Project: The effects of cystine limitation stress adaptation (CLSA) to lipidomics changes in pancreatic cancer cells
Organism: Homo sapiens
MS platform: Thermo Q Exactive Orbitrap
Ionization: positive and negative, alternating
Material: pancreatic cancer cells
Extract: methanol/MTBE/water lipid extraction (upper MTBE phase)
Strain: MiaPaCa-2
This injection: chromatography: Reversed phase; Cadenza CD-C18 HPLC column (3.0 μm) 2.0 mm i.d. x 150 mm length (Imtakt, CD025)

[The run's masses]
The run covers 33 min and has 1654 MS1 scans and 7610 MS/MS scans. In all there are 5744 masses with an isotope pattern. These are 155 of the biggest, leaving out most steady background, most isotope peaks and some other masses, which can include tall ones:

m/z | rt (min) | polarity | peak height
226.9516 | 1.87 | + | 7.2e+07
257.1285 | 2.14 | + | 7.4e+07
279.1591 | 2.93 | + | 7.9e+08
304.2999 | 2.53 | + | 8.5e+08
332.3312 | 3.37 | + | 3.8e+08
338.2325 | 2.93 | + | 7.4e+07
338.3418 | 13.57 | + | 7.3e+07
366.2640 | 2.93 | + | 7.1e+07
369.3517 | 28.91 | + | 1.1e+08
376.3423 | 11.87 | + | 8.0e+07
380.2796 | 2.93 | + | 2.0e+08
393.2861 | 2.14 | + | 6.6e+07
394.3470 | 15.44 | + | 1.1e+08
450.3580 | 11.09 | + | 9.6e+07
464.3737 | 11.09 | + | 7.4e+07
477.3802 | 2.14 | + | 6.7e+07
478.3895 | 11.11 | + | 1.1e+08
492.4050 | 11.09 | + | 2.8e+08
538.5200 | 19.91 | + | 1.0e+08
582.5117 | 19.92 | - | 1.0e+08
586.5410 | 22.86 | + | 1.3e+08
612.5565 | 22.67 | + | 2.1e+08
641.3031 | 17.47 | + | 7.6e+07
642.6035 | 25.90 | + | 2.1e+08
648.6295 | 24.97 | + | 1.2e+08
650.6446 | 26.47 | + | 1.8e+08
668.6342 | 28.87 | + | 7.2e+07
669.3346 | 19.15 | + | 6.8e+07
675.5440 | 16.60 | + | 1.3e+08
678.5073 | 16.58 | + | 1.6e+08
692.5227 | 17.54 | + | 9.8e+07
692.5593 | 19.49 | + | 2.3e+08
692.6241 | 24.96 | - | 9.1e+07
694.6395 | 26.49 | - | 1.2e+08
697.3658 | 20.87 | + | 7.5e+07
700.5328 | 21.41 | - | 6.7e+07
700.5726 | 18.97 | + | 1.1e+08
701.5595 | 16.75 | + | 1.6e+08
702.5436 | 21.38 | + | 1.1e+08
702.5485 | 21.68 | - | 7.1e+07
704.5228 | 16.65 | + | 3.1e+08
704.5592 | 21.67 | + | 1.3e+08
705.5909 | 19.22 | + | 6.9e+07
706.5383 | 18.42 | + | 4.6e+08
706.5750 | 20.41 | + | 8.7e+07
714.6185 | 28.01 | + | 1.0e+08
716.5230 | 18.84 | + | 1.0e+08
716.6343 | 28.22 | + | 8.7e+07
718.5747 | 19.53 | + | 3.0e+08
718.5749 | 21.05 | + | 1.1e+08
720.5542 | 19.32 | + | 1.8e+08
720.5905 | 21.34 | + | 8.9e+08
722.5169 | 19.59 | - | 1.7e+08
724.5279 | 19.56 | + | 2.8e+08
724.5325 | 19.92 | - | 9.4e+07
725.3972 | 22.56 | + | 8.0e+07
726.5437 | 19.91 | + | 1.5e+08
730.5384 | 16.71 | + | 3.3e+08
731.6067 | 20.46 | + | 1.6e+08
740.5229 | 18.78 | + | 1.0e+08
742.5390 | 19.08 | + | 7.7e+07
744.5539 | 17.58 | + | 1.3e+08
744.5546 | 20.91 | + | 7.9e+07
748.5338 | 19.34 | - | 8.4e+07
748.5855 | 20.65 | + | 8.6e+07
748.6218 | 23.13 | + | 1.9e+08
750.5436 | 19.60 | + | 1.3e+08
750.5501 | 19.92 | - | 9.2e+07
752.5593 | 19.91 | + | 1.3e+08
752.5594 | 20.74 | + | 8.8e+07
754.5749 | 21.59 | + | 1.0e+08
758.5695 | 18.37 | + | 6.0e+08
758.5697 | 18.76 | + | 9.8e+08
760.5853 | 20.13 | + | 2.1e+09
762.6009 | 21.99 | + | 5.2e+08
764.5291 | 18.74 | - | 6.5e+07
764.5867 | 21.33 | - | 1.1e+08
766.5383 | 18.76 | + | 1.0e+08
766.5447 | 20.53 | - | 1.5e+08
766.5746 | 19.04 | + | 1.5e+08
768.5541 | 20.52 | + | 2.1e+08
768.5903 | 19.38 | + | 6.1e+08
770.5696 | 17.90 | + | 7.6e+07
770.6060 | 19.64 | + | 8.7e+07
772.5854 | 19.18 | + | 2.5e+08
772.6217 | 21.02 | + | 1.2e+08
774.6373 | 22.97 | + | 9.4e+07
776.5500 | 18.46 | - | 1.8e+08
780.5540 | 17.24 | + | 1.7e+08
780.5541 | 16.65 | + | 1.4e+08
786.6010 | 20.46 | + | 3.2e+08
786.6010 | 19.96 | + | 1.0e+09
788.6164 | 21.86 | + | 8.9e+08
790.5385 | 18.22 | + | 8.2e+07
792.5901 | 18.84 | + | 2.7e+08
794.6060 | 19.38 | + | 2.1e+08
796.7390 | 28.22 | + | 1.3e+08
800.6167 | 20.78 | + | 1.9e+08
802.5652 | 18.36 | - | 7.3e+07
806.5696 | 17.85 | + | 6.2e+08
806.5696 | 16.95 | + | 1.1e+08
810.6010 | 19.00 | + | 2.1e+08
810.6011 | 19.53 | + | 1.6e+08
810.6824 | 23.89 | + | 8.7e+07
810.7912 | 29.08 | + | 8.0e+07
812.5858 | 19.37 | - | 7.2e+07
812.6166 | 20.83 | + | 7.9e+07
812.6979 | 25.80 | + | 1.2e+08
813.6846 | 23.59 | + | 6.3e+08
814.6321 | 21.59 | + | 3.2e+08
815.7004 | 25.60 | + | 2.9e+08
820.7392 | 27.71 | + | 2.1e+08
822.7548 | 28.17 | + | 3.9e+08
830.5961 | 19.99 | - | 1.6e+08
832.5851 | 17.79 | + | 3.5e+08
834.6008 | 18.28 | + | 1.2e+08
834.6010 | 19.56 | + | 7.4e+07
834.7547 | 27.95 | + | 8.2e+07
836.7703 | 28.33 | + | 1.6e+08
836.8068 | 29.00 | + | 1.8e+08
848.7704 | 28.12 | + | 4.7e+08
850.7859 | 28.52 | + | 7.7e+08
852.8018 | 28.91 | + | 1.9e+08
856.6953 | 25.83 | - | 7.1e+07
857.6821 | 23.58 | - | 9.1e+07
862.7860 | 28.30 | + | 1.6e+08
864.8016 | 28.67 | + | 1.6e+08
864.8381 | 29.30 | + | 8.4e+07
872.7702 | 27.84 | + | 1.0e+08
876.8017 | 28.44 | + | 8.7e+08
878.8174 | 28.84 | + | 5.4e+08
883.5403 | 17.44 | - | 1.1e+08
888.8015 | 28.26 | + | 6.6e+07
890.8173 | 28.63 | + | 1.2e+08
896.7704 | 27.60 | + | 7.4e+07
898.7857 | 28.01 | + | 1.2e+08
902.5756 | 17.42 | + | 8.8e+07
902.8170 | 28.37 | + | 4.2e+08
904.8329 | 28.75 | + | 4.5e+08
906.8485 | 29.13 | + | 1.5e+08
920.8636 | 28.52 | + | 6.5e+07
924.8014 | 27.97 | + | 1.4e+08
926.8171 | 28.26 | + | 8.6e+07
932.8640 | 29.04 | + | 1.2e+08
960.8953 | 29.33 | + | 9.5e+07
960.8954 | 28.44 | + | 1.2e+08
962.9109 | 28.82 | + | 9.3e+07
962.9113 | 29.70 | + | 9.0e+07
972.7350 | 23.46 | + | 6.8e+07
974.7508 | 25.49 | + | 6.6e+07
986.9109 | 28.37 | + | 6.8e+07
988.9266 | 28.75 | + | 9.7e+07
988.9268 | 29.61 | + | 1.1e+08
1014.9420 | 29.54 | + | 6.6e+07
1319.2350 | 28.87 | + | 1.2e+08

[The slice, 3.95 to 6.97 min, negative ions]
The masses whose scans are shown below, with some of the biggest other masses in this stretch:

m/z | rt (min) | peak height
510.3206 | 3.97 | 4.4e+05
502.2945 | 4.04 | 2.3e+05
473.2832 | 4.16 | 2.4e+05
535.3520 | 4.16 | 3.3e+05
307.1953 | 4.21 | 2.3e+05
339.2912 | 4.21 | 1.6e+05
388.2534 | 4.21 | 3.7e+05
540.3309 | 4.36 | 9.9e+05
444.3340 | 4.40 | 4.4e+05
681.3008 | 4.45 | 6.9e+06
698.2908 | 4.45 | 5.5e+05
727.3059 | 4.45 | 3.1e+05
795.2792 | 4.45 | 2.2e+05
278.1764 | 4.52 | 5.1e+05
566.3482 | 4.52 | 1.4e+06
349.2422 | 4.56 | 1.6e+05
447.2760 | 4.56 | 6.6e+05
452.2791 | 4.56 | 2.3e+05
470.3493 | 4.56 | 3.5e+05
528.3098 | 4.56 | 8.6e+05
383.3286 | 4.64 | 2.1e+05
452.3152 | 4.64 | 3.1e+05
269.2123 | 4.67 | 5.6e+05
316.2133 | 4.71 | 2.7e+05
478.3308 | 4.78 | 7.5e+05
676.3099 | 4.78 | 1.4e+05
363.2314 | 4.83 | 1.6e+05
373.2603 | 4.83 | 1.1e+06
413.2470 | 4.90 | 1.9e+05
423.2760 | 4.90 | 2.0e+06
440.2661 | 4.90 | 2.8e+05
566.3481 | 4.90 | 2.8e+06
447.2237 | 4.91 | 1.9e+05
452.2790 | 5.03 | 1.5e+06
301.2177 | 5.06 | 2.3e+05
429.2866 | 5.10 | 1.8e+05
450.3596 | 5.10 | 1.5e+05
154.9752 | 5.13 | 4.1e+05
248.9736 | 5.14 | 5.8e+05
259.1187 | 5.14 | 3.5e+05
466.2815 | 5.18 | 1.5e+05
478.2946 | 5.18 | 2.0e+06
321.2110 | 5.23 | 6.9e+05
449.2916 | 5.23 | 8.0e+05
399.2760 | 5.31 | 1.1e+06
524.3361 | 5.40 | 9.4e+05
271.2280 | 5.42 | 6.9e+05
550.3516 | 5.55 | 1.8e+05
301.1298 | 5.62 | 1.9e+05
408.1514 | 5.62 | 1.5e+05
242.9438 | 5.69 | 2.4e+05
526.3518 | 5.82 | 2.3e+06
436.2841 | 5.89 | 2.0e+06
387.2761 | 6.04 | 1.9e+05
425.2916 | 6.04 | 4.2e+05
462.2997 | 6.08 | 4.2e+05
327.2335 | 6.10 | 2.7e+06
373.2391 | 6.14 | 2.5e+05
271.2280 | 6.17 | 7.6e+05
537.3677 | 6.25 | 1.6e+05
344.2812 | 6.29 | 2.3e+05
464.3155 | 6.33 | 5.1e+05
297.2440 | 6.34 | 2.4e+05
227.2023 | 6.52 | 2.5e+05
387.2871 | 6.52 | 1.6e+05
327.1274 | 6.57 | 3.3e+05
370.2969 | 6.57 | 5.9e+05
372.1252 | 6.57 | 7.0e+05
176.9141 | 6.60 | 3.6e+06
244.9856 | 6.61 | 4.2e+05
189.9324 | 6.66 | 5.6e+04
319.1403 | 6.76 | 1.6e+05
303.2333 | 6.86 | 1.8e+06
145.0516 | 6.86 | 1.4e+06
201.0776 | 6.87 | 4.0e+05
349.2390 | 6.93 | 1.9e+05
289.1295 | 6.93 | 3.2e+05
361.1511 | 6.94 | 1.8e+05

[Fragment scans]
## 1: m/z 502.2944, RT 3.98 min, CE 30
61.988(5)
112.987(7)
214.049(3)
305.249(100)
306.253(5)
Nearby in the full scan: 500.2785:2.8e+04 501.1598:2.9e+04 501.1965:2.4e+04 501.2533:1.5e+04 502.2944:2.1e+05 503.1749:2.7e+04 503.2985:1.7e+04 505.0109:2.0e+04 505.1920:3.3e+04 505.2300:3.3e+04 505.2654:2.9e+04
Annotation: [M-H]- of LPE 20:3, C25H46NO7P (rule-based lipid annotation).
Fragment ions: 305.249 C20H33O2-

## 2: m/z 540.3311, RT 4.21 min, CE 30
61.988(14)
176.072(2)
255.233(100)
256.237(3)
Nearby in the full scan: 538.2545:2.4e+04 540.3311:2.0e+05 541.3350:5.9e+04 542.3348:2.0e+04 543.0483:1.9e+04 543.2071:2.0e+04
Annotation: Composition C25H51NO9P-; not identified further. Class: Glycerophospholipids.
Fragment ions: 255.233 C16H31O2-

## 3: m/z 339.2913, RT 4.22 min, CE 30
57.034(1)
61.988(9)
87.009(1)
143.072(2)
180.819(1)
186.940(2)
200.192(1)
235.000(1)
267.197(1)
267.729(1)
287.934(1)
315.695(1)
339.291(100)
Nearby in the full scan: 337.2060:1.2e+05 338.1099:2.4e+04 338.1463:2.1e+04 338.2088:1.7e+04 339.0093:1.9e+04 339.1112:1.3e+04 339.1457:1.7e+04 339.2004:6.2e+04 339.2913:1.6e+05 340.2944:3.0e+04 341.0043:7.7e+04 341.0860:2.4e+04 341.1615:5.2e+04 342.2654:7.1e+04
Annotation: Ion formula probably C21H39O3-.

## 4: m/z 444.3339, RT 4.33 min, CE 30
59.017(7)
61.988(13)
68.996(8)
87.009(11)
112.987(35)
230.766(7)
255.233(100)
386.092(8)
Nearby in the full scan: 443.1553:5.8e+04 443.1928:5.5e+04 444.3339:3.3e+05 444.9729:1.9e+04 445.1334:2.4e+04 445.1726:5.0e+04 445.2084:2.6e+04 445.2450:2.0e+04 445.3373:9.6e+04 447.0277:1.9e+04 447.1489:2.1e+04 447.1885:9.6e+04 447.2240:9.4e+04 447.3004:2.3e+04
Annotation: Composition C24H46NO6-; not identified further.
Fragment ions: 87.009 C3H3O3-; 255.233 C16H31O2-

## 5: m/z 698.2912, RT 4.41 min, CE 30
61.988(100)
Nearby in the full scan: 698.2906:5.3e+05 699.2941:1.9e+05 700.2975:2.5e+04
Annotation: Tentative formulas, best first: C39H44N3O7S-, score 0.24. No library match.

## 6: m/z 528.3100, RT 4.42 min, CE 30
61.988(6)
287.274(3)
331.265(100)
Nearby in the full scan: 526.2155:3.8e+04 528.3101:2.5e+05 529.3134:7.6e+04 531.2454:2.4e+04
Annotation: [M-H]- of LPE 22:4, C27H48NO7P (rule-based lipid annotation).
Fragment ions: 331.265 C22H35O2-

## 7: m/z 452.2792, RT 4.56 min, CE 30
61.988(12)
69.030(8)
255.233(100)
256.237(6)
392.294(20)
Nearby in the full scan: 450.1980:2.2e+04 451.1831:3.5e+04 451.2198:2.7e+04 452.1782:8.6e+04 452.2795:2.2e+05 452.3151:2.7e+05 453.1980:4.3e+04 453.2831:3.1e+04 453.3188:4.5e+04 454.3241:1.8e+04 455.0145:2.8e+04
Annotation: Composition C21H43NO7P-; not identified further. Class: Glycerophospholipids.
Fragment ions: 255.233 C16H31O2-

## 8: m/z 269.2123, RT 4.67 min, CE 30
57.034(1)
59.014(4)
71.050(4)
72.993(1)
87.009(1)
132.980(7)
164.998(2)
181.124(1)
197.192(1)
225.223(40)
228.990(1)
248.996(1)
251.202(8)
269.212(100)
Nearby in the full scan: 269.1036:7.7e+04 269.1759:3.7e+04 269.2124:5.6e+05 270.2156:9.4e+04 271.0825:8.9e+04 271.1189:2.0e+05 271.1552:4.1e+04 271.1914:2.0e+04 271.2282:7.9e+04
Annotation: Likely formula C16H30O3 ([M-H]-, ion C16H29O3-). Class: Fatty Acyls.
Ranked candidates for C16H30O3 [M-H]-: 4-keto palmitic acid, CCCCCCCCCCCCC(=O)CCC(=O)O (0.24); 14-oxohexadecanoic acid, CCC(=O)CCCCCCCCCCCCC(=O)O (0.09); other (0.67)
Fragment ions: 59.014 C2H3O2-; 71.050 C4H7O-; 225.223 C15H29O- loss of CO2; 251.202 C16H27O2- loss of H2O; 269.212 C16H29O3- precursor

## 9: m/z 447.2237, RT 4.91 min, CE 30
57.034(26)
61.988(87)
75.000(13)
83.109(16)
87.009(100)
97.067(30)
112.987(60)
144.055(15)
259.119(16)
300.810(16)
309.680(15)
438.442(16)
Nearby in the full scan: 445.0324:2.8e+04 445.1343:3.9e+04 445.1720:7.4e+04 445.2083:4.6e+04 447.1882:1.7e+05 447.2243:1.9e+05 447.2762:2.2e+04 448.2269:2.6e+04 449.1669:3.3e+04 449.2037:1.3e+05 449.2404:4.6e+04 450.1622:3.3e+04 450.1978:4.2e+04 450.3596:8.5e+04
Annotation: By mass alone: 87.009 C3H3O3-, 57.034 C3H5O-. No formula scored well. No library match. The spectrum may be mixed.

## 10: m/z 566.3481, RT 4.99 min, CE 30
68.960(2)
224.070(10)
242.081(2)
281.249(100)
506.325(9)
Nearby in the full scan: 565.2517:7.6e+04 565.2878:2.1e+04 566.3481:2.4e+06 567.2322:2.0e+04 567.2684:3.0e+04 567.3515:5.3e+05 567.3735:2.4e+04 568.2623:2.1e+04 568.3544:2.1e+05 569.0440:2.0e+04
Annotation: Lipid: LPC 18:1 (C26H52NO7P, [M+HCOO]-). Double-bond position and branching are not determined.
Fragment ions: 224.070 C7H15NO5P-; 281.249 C18H33O2-; 506.325 C25H49NO7P- loss of C2H4O2

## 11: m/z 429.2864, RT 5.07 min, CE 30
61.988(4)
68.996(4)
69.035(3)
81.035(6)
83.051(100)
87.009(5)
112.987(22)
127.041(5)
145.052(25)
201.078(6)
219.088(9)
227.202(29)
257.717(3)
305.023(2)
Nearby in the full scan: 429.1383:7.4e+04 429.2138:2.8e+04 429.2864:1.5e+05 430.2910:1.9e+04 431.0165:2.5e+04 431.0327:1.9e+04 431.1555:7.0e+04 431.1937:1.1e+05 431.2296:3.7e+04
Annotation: Ion formula probably C23H41O7-.
Fragment ions: 81.035 C5H5O-; 83.051 C5H7O-; 87.009 C3H3O3-; 145.052 C6H9O4-; 201.078 C9H13O5-; 219.088 C9H15O6-; 227.202 C14H27O2-

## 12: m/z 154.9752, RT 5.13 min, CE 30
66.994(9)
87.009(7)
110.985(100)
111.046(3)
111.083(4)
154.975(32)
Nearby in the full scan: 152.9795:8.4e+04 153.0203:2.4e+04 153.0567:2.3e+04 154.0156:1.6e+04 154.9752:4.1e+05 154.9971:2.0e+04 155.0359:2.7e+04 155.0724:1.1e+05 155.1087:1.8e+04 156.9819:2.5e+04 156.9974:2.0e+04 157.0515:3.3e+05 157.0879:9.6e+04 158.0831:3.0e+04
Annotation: Ion formula probably C2H4O6P-.
Ranked candidates for C2H5O6P [M-H]-: 2-Phosphoglycolic Acid, O=C(O)COP(=O)(O)O (0.13); other (0.87)
Fragment ions: 110.985 CH4O4P- loss of CO2; 154.975 C2H4O6P- precursor

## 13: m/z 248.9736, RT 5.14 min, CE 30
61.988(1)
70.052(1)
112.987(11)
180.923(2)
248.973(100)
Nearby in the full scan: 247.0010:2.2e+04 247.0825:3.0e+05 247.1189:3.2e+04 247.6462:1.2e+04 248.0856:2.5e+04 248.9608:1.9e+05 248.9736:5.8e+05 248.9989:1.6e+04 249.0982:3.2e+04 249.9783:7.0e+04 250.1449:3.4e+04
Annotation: Reads as inorganic or metal-containing ion.

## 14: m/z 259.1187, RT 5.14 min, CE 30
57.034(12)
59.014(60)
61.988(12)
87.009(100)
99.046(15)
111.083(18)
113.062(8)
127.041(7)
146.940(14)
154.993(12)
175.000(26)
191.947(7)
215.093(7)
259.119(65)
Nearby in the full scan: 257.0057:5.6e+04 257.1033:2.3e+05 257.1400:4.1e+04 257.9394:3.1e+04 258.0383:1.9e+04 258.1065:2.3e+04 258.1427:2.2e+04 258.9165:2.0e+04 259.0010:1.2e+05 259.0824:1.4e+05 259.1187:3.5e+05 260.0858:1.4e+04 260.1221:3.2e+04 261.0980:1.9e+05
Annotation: Ion formula probably C12H19O6-.
Fragment ions: 57.034 C3H5O-; 59.014 C2H3O2-; 87.009 C3H3O3-; 99.046 C5H7O2-; 111.083 C7H11O-; 113.062 C6H9O2-; 127.041 C6H7O3-; 215.093 C10H15O5- loss of C2H4O; 259.119 C12H19O6- precursor

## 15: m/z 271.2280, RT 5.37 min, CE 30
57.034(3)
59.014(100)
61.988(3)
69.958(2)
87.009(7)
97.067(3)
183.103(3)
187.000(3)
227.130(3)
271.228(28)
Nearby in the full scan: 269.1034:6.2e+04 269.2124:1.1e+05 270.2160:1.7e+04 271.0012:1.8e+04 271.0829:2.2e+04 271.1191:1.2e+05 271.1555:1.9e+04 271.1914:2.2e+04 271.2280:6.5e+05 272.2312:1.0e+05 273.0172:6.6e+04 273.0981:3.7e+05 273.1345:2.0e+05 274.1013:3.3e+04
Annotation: Composition C16H31O3-; not identified further.
Fragment ions: 59.014 C2H3O2-; 87.009 C3H3O3-; 271.228 C16H31O3- precursor

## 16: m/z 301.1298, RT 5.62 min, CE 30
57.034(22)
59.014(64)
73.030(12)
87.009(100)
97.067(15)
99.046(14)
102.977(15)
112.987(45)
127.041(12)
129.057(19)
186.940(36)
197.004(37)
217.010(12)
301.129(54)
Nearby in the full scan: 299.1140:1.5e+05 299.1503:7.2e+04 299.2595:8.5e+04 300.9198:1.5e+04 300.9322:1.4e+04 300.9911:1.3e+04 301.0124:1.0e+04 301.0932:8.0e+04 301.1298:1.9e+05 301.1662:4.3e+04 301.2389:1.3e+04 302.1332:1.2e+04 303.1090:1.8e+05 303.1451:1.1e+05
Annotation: By mass alone: 87.009 C3H3O3-, 73.030 C3H5O2-, 59.014 C2H3O2-, 57.034 C3H5O-. No formula scored well. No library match.

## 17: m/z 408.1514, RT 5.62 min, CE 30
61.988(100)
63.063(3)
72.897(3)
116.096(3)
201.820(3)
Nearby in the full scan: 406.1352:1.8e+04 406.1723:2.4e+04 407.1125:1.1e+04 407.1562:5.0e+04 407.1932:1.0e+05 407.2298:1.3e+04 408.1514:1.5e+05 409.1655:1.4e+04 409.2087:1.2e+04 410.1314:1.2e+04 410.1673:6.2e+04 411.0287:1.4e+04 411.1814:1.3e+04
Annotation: Tentative formulas, best first: C16H26NO11-, score 0.67. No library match.

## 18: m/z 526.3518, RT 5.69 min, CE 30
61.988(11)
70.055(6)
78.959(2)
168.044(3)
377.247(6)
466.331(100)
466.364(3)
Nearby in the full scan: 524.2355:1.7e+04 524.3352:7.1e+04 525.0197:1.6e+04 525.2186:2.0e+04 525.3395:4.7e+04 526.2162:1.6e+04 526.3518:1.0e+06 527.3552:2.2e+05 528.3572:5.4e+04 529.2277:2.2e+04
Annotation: Composition C25H53NO8P-; not identified further. Class: Glycerophospholipids.
Fragment ions: 377.247 C19H38O5P-; 466.331 C23H49NO6P- loss of C2H4O2

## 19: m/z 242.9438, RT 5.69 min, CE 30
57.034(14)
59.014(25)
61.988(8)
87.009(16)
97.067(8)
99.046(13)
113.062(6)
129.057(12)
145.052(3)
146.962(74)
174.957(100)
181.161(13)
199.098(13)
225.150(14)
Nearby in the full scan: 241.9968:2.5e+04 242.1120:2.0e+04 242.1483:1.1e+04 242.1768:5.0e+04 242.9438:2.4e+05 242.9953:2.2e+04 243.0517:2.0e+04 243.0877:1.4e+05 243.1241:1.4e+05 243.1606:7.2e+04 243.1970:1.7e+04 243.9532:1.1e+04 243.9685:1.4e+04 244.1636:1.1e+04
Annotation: By mass alone: 59.014 C2H3O2-. No formula scored well. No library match. The spectrum may be mixed.

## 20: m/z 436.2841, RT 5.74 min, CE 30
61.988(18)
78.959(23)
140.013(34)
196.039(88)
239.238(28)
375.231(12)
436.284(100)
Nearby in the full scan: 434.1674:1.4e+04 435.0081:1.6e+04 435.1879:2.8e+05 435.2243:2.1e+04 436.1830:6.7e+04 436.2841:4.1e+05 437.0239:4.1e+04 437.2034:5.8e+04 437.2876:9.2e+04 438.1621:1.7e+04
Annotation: Composition C21H43NO6P-; not identified further.
Fragment ions: 78.959 O3P-; 140.013 C2H7NO4P-; 196.039 C5H11NO5P-; 239.238 C16H31O-; 375.231 C19H36O5P- loss of C2H7NO; 436.284 C21H43NO6P- precursor

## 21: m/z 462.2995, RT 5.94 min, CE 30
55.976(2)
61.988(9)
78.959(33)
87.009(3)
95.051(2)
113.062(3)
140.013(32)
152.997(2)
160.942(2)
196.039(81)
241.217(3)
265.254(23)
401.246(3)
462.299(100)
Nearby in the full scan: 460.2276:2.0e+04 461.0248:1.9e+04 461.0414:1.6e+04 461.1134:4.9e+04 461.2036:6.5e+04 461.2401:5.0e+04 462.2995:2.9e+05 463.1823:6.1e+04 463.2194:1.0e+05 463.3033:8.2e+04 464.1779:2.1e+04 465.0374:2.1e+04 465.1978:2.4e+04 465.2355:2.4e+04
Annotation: Composition C23H45NO6P-; not identified further. Class: Glycerophospholipids.
Fragment ions: 78.959 O3P-; 140.013 C2H7NO4P-; 196.039 C5H11NO5P-; 265.254 C18H33O-; 462.299 C23H45NO6P- precursor

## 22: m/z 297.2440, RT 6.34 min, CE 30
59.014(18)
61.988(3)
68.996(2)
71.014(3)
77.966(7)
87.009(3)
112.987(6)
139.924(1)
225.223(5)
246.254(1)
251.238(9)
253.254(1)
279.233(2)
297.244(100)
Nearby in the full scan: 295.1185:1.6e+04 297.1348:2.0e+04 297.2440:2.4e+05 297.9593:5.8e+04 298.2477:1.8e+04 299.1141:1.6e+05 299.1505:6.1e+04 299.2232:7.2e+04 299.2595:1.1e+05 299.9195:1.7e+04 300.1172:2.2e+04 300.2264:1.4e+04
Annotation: Composition C18H33O3-; not identified further.
Fragment ions: 59.014 C2H3O2-; 71.014 C3H3O2-; 87.009 C3H3O3-; 225.223 C15H29O- loss of C3H4O2; 251.238 C17H31O- loss of CH2O2; 253.254 C17H33O- loss of CO2; 279.233 C18H31O2- loss of H2O; 297.244 C18H33O3- precursor

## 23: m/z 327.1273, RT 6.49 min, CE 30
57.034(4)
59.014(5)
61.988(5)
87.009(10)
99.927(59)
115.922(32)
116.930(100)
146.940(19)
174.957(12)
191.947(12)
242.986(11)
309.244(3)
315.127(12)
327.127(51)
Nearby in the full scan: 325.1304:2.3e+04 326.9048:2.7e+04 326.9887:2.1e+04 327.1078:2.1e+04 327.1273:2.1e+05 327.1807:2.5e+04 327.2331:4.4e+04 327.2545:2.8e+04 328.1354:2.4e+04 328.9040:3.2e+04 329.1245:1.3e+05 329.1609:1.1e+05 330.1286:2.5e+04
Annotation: By mass alone: 87.009 C3H3O3-, 59.014 C2H3O2-. No formula scored well. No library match.

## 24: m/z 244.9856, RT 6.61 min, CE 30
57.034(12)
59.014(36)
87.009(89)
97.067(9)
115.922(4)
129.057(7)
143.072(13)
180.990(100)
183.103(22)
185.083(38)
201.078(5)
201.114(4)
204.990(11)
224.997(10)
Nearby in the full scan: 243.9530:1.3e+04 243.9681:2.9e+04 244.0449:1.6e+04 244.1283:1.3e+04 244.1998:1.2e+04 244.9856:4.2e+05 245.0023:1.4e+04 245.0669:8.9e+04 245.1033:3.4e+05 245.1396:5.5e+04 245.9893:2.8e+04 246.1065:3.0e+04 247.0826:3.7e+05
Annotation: By mass alone: 87.009 C3H3O3-, 59.014 C2H3O2-. No formula scored well. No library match. The spectrum may be mixed.

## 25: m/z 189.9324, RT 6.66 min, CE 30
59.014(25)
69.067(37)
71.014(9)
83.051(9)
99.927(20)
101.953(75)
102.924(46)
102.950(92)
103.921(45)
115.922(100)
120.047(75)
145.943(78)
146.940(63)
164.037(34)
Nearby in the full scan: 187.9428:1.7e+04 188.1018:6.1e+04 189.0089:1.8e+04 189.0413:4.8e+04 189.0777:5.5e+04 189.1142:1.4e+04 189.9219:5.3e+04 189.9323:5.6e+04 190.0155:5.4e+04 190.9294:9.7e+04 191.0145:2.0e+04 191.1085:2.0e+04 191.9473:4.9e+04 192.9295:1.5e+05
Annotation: Reads as inorganic or metal-containing ion. The spectrum may be mixed.

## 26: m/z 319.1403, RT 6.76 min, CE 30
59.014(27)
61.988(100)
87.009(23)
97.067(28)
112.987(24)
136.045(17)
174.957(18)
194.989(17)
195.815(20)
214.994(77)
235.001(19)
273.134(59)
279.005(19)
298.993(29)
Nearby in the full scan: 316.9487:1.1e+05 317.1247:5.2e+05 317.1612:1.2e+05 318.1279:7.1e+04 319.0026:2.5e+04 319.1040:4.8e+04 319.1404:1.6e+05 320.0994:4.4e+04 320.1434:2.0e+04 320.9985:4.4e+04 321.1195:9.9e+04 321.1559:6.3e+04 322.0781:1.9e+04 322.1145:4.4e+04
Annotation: Ion formula probably C14H23O8-. This ion alone may not settle the call. Some main peaks are unassigned, so the spectrum may be mixed.

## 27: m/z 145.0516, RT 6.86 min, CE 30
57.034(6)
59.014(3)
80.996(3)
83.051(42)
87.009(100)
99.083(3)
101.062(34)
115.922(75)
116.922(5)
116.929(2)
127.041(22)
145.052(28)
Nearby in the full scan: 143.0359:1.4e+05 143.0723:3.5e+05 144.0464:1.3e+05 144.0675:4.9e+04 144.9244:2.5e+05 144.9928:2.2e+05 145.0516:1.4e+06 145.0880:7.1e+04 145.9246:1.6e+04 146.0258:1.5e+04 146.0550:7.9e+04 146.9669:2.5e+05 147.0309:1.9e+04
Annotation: Ion formula probably C6H9O4-.
Fragment ions: 57.034 C3H5O- loss of C3H4O3; 83.051 C5H7O- loss of CH2O3; 87.009 C3H3O3- loss of C3H6O; 101.062 C5H9O2- loss of CO2; 127.041 C6H7O3- loss of H2O; 145.052 C6H9O4- precursor

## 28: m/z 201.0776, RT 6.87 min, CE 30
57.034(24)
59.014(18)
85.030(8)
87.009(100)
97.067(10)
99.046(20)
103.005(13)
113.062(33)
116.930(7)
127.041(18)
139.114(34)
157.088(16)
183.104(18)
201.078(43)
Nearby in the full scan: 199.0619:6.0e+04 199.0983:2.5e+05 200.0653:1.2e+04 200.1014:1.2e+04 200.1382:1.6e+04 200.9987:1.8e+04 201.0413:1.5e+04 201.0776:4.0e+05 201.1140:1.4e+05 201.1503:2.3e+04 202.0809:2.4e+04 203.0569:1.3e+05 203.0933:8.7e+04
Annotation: Ion formula probably C9H13O5-.
Fragment ions: 57.034 C3H5O-; 59.014 C2H3O2-; 85.030 C4H5O2-; 87.009 C3H3O3-; 97.067 C6H9O-; 99.046 C5H7O2-; 103.005 C3H3O4- loss of C6H10O; 113.062 C6H9O2- loss of C3H4O3; 127.041 C6H7O3- loss of C3H6O2; 157.088 C8H13O3- loss of CO2; 201.078 C9H13O5- precursor

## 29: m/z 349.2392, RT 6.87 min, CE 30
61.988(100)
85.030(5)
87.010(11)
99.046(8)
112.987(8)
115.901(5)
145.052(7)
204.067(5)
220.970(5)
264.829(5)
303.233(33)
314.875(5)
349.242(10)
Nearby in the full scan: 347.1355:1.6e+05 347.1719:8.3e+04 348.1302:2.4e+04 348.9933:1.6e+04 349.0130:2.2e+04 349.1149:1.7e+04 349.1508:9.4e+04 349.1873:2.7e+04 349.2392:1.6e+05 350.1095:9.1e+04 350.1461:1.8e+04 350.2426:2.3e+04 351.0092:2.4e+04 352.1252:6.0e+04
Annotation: Composition C21H33O4-; not identified further. Some main peaks are unassigned, so the spectrum may be mixed. The spectrum may be mixed.

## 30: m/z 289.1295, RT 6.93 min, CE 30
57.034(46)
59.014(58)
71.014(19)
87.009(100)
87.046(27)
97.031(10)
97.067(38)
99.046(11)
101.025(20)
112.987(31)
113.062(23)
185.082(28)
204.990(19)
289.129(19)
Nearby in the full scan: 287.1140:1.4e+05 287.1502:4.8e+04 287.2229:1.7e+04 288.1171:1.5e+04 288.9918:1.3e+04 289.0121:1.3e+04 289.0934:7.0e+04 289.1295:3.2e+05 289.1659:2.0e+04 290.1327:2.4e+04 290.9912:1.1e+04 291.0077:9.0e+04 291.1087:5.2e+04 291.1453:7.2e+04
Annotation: Ion formula probably C13H21O7-.
Fragment ions: 57.034 C3H5O-; 59.014 C2H3O2-; 71.014 C3H3O2-; 87.009 C3H3O3-; 87.046 C4H7O2-; 97.031 C5H5O2-; 97.067 C6H9O-; 99.046 C5H7O2-; 101.025 C4H5O3-; 113.062 C6H9O2-; 185.082 C9H13O4-; 289.129 C13H21O7- precursor

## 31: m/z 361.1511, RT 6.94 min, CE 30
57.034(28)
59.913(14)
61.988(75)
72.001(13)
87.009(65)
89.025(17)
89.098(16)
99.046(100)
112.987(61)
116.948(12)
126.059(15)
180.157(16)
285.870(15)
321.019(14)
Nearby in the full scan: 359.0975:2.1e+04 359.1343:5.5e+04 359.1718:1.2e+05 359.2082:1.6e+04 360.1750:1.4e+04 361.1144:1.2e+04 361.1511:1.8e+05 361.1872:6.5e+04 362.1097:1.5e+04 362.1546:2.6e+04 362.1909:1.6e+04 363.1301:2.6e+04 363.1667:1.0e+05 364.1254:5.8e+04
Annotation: By mass alone: 89.025 C3H5O3-, 87.009 C3H3O3-, 57.034 C3H5O-. Often a marker: 89.025 (lactate); isomers are possible. No formula scored well. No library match.

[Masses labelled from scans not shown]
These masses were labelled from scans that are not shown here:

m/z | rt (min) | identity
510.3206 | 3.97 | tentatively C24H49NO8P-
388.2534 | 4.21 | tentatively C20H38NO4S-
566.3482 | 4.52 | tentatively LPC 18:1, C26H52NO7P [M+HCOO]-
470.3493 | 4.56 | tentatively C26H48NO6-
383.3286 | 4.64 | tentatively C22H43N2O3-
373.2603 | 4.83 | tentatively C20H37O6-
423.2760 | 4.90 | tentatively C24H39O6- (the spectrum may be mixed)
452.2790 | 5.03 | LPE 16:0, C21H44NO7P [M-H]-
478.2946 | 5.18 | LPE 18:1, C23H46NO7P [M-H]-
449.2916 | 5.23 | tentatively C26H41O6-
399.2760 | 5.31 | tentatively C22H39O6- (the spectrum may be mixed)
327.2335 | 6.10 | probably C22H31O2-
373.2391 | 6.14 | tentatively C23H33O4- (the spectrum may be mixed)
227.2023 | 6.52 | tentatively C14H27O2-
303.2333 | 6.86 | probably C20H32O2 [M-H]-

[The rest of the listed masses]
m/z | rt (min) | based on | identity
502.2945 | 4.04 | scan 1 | LPE 20:3, C25H46NO7P [M-H]-
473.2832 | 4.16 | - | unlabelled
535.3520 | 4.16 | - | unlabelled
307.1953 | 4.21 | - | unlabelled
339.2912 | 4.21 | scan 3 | tentatively C21H39O3-
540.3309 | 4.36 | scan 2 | C25H51NO9P-
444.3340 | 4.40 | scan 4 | C24H46NO6-
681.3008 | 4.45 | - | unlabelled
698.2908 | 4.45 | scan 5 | unlabelled
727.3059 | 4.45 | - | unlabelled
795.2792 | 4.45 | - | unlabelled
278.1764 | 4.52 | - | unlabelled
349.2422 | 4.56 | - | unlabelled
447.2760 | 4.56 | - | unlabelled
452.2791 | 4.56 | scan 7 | C21H43NO7P-
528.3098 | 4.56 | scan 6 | LPE 22:4, C27H48NO7P [M-H]-
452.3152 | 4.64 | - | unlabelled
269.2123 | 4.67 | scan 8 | probably C16H30O3 [M-H]-
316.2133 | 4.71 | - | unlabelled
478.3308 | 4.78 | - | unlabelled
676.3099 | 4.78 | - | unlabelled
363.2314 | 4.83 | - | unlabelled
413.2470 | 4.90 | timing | probably [M+Cl]- of the molecule that gives 423.2760 (tentatively C23H38O4)
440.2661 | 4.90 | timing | probably [M+NO3]- of the molecule that gives 423.2760 (tentatively C23H38O4)
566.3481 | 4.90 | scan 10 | LPC 18:1, C26H52NO7P [M+HCOO]-
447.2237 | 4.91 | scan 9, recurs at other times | unlabelled (perhaps background, or a peak's tail)
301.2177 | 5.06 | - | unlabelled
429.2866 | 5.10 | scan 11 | tentatively C23H41O7-
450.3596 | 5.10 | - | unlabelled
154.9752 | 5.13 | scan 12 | tentatively C2H4O6P-
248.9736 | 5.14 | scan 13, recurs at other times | probably an inorganic or metal-containing ion (perhaps background, or a peak's tail)
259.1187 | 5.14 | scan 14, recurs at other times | tentatively C12H19O6- (perhaps background, or a peak's tail)
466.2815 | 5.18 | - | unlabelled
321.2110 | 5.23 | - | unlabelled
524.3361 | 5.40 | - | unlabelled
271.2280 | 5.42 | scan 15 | C16H31O3-
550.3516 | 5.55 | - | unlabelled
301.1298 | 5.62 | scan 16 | unlabelled
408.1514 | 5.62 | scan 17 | unlabelled
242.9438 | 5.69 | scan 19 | unlabelled
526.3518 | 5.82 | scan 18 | C25H53NO8P-
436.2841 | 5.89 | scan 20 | C21H43NO6P-
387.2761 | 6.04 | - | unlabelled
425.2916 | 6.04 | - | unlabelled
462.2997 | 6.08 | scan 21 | C23H45NO6P-
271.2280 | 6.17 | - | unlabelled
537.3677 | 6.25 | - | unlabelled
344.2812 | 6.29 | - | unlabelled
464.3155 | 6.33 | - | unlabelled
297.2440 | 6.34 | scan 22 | C18H33O3-
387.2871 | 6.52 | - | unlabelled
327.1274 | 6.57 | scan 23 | unlabelled
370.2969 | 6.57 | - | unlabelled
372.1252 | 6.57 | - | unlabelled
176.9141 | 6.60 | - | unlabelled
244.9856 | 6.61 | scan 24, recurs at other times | unlabelled (perhaps background, or a peak's tail)
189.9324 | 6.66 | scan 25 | probably an inorganic or metal-containing ion
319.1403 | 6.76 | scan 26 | tentatively C14H23O8- (the spectrum may be mixed)
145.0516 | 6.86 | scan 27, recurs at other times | tentatively C6H9O4- (perhaps background, or a peak's tail)
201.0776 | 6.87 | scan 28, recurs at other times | tentatively C9H13O5- (perhaps background, or a peak's tail)
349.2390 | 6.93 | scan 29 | probably C21H33O4- (the spectrum may be mixed)
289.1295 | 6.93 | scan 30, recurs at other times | tentatively C13H21O7- (perhaps background, or a peak's tail)
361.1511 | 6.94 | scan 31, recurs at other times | unlabelled (perhaps background, or a peak's tail)

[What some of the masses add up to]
- At 4.90 min, 3 masses probably come from one molecule, C23H38O4: 423.2760 [M+HCOO]-, 413.2470 [M+Cl]- and 440.2661 [M+NO3]-.